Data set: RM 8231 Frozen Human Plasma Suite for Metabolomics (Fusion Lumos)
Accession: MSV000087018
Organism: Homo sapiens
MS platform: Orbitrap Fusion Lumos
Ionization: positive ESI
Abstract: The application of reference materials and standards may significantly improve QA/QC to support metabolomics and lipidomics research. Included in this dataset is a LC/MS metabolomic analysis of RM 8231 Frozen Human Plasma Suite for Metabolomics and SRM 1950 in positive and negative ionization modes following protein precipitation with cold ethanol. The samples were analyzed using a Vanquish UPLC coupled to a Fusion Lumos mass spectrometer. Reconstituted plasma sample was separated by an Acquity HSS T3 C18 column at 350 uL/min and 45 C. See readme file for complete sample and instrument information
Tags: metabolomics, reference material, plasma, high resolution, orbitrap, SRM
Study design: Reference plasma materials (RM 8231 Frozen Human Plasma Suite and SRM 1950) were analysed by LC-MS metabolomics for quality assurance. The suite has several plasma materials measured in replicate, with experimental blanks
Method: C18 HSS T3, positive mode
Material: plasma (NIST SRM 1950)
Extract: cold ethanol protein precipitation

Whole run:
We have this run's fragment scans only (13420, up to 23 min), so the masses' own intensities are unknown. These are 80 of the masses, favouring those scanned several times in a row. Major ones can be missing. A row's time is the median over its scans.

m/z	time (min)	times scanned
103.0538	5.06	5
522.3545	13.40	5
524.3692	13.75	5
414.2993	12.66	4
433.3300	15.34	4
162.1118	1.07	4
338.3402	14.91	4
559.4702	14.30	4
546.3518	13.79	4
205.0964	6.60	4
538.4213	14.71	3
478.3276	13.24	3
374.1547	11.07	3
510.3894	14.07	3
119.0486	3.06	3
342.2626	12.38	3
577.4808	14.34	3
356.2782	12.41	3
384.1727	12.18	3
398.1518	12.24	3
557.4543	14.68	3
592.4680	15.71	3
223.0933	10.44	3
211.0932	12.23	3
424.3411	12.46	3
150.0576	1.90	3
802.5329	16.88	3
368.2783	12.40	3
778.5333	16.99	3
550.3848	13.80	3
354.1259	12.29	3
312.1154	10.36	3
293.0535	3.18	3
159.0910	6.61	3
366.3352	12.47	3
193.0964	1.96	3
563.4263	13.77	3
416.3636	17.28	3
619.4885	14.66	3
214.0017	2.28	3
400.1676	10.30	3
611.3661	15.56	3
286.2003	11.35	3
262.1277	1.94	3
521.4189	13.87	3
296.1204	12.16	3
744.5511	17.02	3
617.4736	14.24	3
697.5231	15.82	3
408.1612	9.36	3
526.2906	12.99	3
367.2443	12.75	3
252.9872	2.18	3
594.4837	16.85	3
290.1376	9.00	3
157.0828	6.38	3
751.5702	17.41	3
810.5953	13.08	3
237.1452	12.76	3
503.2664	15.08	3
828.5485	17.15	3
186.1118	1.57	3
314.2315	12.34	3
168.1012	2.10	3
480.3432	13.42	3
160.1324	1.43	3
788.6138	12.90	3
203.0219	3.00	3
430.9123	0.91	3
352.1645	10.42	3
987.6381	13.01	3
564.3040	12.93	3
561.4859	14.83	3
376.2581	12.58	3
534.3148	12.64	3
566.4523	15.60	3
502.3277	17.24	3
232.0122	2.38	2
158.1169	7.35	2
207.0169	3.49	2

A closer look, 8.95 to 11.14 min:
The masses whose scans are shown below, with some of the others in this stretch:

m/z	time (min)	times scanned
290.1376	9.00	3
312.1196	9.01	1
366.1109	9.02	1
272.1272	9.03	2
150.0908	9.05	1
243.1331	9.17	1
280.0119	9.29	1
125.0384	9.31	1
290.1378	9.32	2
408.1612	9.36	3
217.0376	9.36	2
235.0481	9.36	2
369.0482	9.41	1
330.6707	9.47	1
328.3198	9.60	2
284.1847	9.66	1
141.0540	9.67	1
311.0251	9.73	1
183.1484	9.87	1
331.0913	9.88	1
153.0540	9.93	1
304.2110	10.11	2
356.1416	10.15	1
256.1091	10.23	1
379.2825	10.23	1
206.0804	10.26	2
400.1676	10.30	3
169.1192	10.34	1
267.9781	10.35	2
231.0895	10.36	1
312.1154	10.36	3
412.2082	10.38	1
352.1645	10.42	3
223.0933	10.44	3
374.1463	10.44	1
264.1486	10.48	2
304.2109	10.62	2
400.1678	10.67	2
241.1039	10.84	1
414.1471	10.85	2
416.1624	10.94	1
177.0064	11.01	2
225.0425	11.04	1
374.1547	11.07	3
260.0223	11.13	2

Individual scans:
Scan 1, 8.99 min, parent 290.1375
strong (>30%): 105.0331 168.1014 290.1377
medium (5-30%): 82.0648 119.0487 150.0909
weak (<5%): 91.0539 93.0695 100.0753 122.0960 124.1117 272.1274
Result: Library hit: Benzoylecgonine; C16H19NO4; [M+H]+; CN1C2CCC1C(C(=O)O)C(OC(=O)c1ccccc1)C2. Belongs to Benzene and substituted derivatives.
Fragment ions:
290.1377 C16H20NO4+ precursor
168.1014 C9H14NO2+
150.0909 C9H12NO+
124.1117 C8H14N+
122.0960 C8H12N+
119.0487 C8H7O+
105.0331 C7H5O+ benzoyl
100.0753 C5H10NO+
93.0695 C7H9+
91.0539 C7H7+
82.0648 C5H8N+

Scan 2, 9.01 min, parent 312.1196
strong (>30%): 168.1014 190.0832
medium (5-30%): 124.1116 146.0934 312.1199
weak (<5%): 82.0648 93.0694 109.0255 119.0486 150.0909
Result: Appears at about the same time as scan 1, and together they fit one molecule, C16H19NO4, as [M+H]+ there and [M+Na]+ here. C16H19NO4, seen as [M+Na]+; assigned to Benzoylecgonine, CN1C2CCC1C(C(=O)O)C(OC(=O)c1ccccc1)C2. (p = 0.92). Likely class: Benzene and substituted derivatives.
Structure candidates for C16H19NO4 [M+Na]+, most likely first:
Benzoylecgonine, CN1C2CCC1C(C(=O)O)C(OC(=O)c1ccccc1)C2 92%
other 8%
Fragment ions:
312.1199 C16H19NNaO4+ precursor
190.0832 C9H13NNaO2+
168.1014 C9H14NO2+
150.0909 C9H12NO+
146.0934 C8H13NNa+
124.1116 C8H14N+

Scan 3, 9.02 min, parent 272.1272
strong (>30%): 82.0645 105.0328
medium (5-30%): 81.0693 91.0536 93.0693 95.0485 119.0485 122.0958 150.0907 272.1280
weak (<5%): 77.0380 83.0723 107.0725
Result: Appears at about the same time as scan 1, and the two masses fit one molecule, C16H19NO4, as [M+H]+ there and [M+H-H2O]+ here. The ion is then C16H18NO3+.
Fragment ions:
272.1280 C16H18NO3+ precursor
150.0907 C9H12NO+
122.0958 C8H12N+
119.0485 C8H7O+
105.0328 C7H5O+
93.0693 C7H9+
91.0536 C7H7+
82.0645 C5H8N+
81.0693 C6H9+
77.0380 C6H5+

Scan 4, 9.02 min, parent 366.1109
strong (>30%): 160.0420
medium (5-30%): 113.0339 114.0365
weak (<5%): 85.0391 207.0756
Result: Likely formula C16H19N3O5S ([M+H]+, ion C16H20N3O5S+). (p = 0.99). Likely class: Peptidomimetics.
Structure candidates for C16H19N3O5S [M+H]+, most likely first:
amoxicillin diketopiperazine, CC1(C)SC(C2NC(=O)C(c3ccc(O)cc3)NC2=O)NC1C(=O)O 18%
other 82%
Fragment ions:
160.0420 C6H10NO2S+
114.0365 C5H8NS+
113.0339 C4H5N2O2+

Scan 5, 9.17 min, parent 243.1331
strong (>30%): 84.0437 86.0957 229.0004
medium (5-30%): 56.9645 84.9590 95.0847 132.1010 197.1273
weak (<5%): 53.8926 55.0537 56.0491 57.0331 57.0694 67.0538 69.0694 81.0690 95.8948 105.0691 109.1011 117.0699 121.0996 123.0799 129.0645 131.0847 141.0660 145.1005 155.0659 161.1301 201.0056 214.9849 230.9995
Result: Ion formula C11H19N2O4+; adduct and structure open. (p = 1.00). Likely class: Carboxylic acids and derivatives.
Fragment ions:
197.1273 C10H17N2O2+
132.1010 C6H14NO2+
131.0847 C10H11+
95.0847 C7H11+
86.0957 C5H12N+
84.0437 C4H6NO+
81.0690 C6H9+

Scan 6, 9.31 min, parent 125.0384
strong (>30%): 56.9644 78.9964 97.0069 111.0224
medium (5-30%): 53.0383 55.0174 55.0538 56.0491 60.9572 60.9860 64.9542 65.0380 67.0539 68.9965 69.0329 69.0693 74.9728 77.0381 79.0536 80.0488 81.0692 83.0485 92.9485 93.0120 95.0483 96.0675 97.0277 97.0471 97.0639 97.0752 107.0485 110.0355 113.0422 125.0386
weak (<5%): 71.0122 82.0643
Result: Losses from the precursor: C2H4 to 97.0069, C2H6O to 78.9964.

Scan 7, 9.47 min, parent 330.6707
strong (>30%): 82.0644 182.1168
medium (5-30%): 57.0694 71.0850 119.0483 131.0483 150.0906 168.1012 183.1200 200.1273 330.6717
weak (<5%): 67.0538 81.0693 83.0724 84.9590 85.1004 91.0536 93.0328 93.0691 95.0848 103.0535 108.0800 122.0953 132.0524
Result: Fragments with one fitting formula: 82.0644 C5H8N+, 71.0850 C5H11+, 57.0694 C4H9+.

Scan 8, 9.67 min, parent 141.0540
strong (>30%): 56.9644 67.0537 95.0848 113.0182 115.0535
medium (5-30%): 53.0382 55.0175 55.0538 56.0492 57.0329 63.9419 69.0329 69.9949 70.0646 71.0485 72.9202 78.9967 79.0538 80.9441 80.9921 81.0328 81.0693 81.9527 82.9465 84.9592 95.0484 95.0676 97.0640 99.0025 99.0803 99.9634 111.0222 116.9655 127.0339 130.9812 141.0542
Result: Best ion formula, uncertain: C7H9O3+.

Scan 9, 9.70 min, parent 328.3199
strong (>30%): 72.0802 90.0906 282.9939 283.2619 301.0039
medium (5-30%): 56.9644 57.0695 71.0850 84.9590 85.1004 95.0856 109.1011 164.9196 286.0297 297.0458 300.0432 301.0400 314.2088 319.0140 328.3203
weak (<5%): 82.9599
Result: Ion formula C20H42NO2+; adduct and structure open. A better scan would help confirm this.

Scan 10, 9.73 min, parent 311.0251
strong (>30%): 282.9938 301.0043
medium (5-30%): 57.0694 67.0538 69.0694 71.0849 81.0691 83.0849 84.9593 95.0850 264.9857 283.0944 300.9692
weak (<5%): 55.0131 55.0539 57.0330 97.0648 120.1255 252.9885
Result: Losses from the precursor: C2H4 to 282.9938. Fragments with one fitting formula: 95.0850 C7H11+, 83.0849 C6H11+, 81.0691 C6H9+, 71.0849 C5H11+, 69.0694 C5H9+, 67.0538 C5H7+, 57.0694 C4H9+.

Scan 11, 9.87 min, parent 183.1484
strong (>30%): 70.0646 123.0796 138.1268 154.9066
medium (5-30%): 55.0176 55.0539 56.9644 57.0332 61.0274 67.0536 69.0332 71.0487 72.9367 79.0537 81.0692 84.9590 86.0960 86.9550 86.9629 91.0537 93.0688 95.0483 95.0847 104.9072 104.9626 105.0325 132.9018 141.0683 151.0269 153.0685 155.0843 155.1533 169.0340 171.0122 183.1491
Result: Best ion formula, uncertain: C10H19N2O+. (p = 0.78).
Fragment ions:
183.1491 C10H19N2O+ precursor
155.1533 C9H19N2+
138.1268 C9H16N+
123.0796 C8H11O+
95.0847 C7H11+
95.0483 C6H7O+
93.0688 C7H9+
91.0537 C7H7+
86.0960 C5H12N+
81.0692 C6H9+
79.0537 C6H7+
71.0487 C4H7O+
70.0646 C4H8N+
69.0332 C4H5O+
67.0536 C5H7+
57.0332 C3H5O+
55.0539 C4H7+
55.0176 C3H3O+

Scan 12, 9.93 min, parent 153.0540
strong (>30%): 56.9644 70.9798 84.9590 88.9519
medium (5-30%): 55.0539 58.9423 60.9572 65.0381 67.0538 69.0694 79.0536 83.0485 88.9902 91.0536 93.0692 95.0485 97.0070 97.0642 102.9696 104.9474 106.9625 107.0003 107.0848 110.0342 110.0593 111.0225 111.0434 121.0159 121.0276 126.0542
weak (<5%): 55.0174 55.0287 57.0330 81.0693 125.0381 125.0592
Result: Best ion formula, uncertain: C8H9O3+. Much of the strong signal is not assigned to this ion.

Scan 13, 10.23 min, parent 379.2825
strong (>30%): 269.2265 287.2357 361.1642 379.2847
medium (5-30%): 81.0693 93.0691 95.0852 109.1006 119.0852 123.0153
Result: Fragments with one fitting formula: 119.0852 C9H11+, 109.1006 C8H13+, 95.0852 C7H11+, 93.0691 C7H9+, 81.0693 C6H9+.

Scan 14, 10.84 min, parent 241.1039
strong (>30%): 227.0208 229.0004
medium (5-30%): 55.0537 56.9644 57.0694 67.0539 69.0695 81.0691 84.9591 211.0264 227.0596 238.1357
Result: Best ion formula, uncertain: C10H18NaO5+. This ion alone may not settle the call. Much of the strong signal is not assigned to this ion.

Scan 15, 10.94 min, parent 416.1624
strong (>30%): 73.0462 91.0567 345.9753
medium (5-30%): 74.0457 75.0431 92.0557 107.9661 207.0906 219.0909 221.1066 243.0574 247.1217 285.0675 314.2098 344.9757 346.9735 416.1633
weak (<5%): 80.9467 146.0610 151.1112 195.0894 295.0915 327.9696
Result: Likely formula C21H25N3O4S ([M+H]+, ion C21H26N3O4S+). A better scan would help confirm this. (p = 0.88).
Structure candidates for C21H25N3O4S [M+H]+, most likely first:
O=S1(=O)c2ccccc2N=C(N2CCN(CCOCCO)CC2)c2ccccc21 12%
O=S1c2ccccc2N=C(N2CC[N+]([O-])(CCOCCO)CC2)c2ccccc21 (in silico) 11%
other 77%
Fragment ions:
416.1633 C21H26N3O4S+ precursor
285.0675 C15H13N2O2S+
247.1217 C17H15N2+
243.0574 C13H11N2OS+
207.0906 C14H11N2+
195.0894 C13H11N2+
151.1112 C10H15O+
91.0567 C4H11S+
75.0431 C3H7O2+

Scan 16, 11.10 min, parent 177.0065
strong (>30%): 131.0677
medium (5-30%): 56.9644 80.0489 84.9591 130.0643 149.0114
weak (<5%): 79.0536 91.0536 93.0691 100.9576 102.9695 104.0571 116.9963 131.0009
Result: Probably not a sample metabolite as such: calcium adduct ion, CaC4H9O5+. (p = 0.62)

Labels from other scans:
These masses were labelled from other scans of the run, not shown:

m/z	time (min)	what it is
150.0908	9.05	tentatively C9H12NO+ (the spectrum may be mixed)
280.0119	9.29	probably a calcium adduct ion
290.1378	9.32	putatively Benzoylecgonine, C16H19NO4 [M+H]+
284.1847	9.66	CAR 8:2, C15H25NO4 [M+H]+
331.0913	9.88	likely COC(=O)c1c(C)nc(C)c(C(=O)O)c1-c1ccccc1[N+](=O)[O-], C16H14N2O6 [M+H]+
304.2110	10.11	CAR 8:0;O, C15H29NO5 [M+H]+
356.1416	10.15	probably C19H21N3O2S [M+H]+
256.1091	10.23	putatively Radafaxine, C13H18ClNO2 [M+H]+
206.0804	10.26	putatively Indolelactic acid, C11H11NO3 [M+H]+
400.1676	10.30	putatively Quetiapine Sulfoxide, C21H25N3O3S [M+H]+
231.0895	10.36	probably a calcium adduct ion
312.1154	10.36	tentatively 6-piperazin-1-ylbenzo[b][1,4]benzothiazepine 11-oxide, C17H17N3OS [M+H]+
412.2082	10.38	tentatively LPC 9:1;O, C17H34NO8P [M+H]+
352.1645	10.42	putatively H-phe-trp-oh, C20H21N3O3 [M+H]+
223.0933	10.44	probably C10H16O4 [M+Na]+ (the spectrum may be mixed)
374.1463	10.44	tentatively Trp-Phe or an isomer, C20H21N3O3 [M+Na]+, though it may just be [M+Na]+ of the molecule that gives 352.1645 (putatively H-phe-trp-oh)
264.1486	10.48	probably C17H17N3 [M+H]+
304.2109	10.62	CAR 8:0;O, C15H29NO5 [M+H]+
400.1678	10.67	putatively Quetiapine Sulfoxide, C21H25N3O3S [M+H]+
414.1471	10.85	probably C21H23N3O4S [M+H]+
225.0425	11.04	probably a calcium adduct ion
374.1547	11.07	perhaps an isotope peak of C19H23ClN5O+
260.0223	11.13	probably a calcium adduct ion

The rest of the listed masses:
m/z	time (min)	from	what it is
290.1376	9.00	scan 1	putatively Benzoylecgonine, C16H19NO4 [M+H]+
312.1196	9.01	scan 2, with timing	probably [M+Na]+ of the molecule that gives 290.1376 (putatively Benzoylecgonine)
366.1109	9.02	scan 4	probably C16H19N3O5S [M+H]+
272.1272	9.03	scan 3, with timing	probably [M+H-H2O]+ of the molecule that gives 290.1376 (putatively Benzoylecgonine)
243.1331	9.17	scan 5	C11H19N2O4+
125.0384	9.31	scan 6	unknown
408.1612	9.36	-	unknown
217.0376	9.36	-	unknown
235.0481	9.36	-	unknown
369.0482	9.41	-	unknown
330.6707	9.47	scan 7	unknown
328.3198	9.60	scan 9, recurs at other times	probably C20H42NO2+ (perhaps background, or a peak's tail)
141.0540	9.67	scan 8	tentatively C7H9O3+
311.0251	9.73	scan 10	unknown
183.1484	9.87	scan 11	tentatively C10H19N2O+
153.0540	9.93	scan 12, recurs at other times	tentatively C8H9O3+ (the spectrum may be mixed) (perhaps background, or a peak's tail)
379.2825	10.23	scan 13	unknown
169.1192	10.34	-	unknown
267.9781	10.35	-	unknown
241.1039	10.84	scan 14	tentatively C10H18NaO5+ (the spectrum may be mixed)
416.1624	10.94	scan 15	probably C21H25N3O4S [M+H]+
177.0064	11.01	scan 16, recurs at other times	probably a calcium adduct ion (perhaps background, or a peak's tail)

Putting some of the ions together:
- At 9.00 min, 3 masses probably come from one molecule, putatively Benzoylecgonine (C16H19NO4): 290.1376 [M+H]+, 312.1196 [M+Na]+ and 272.1272 [M+H-H2O]+.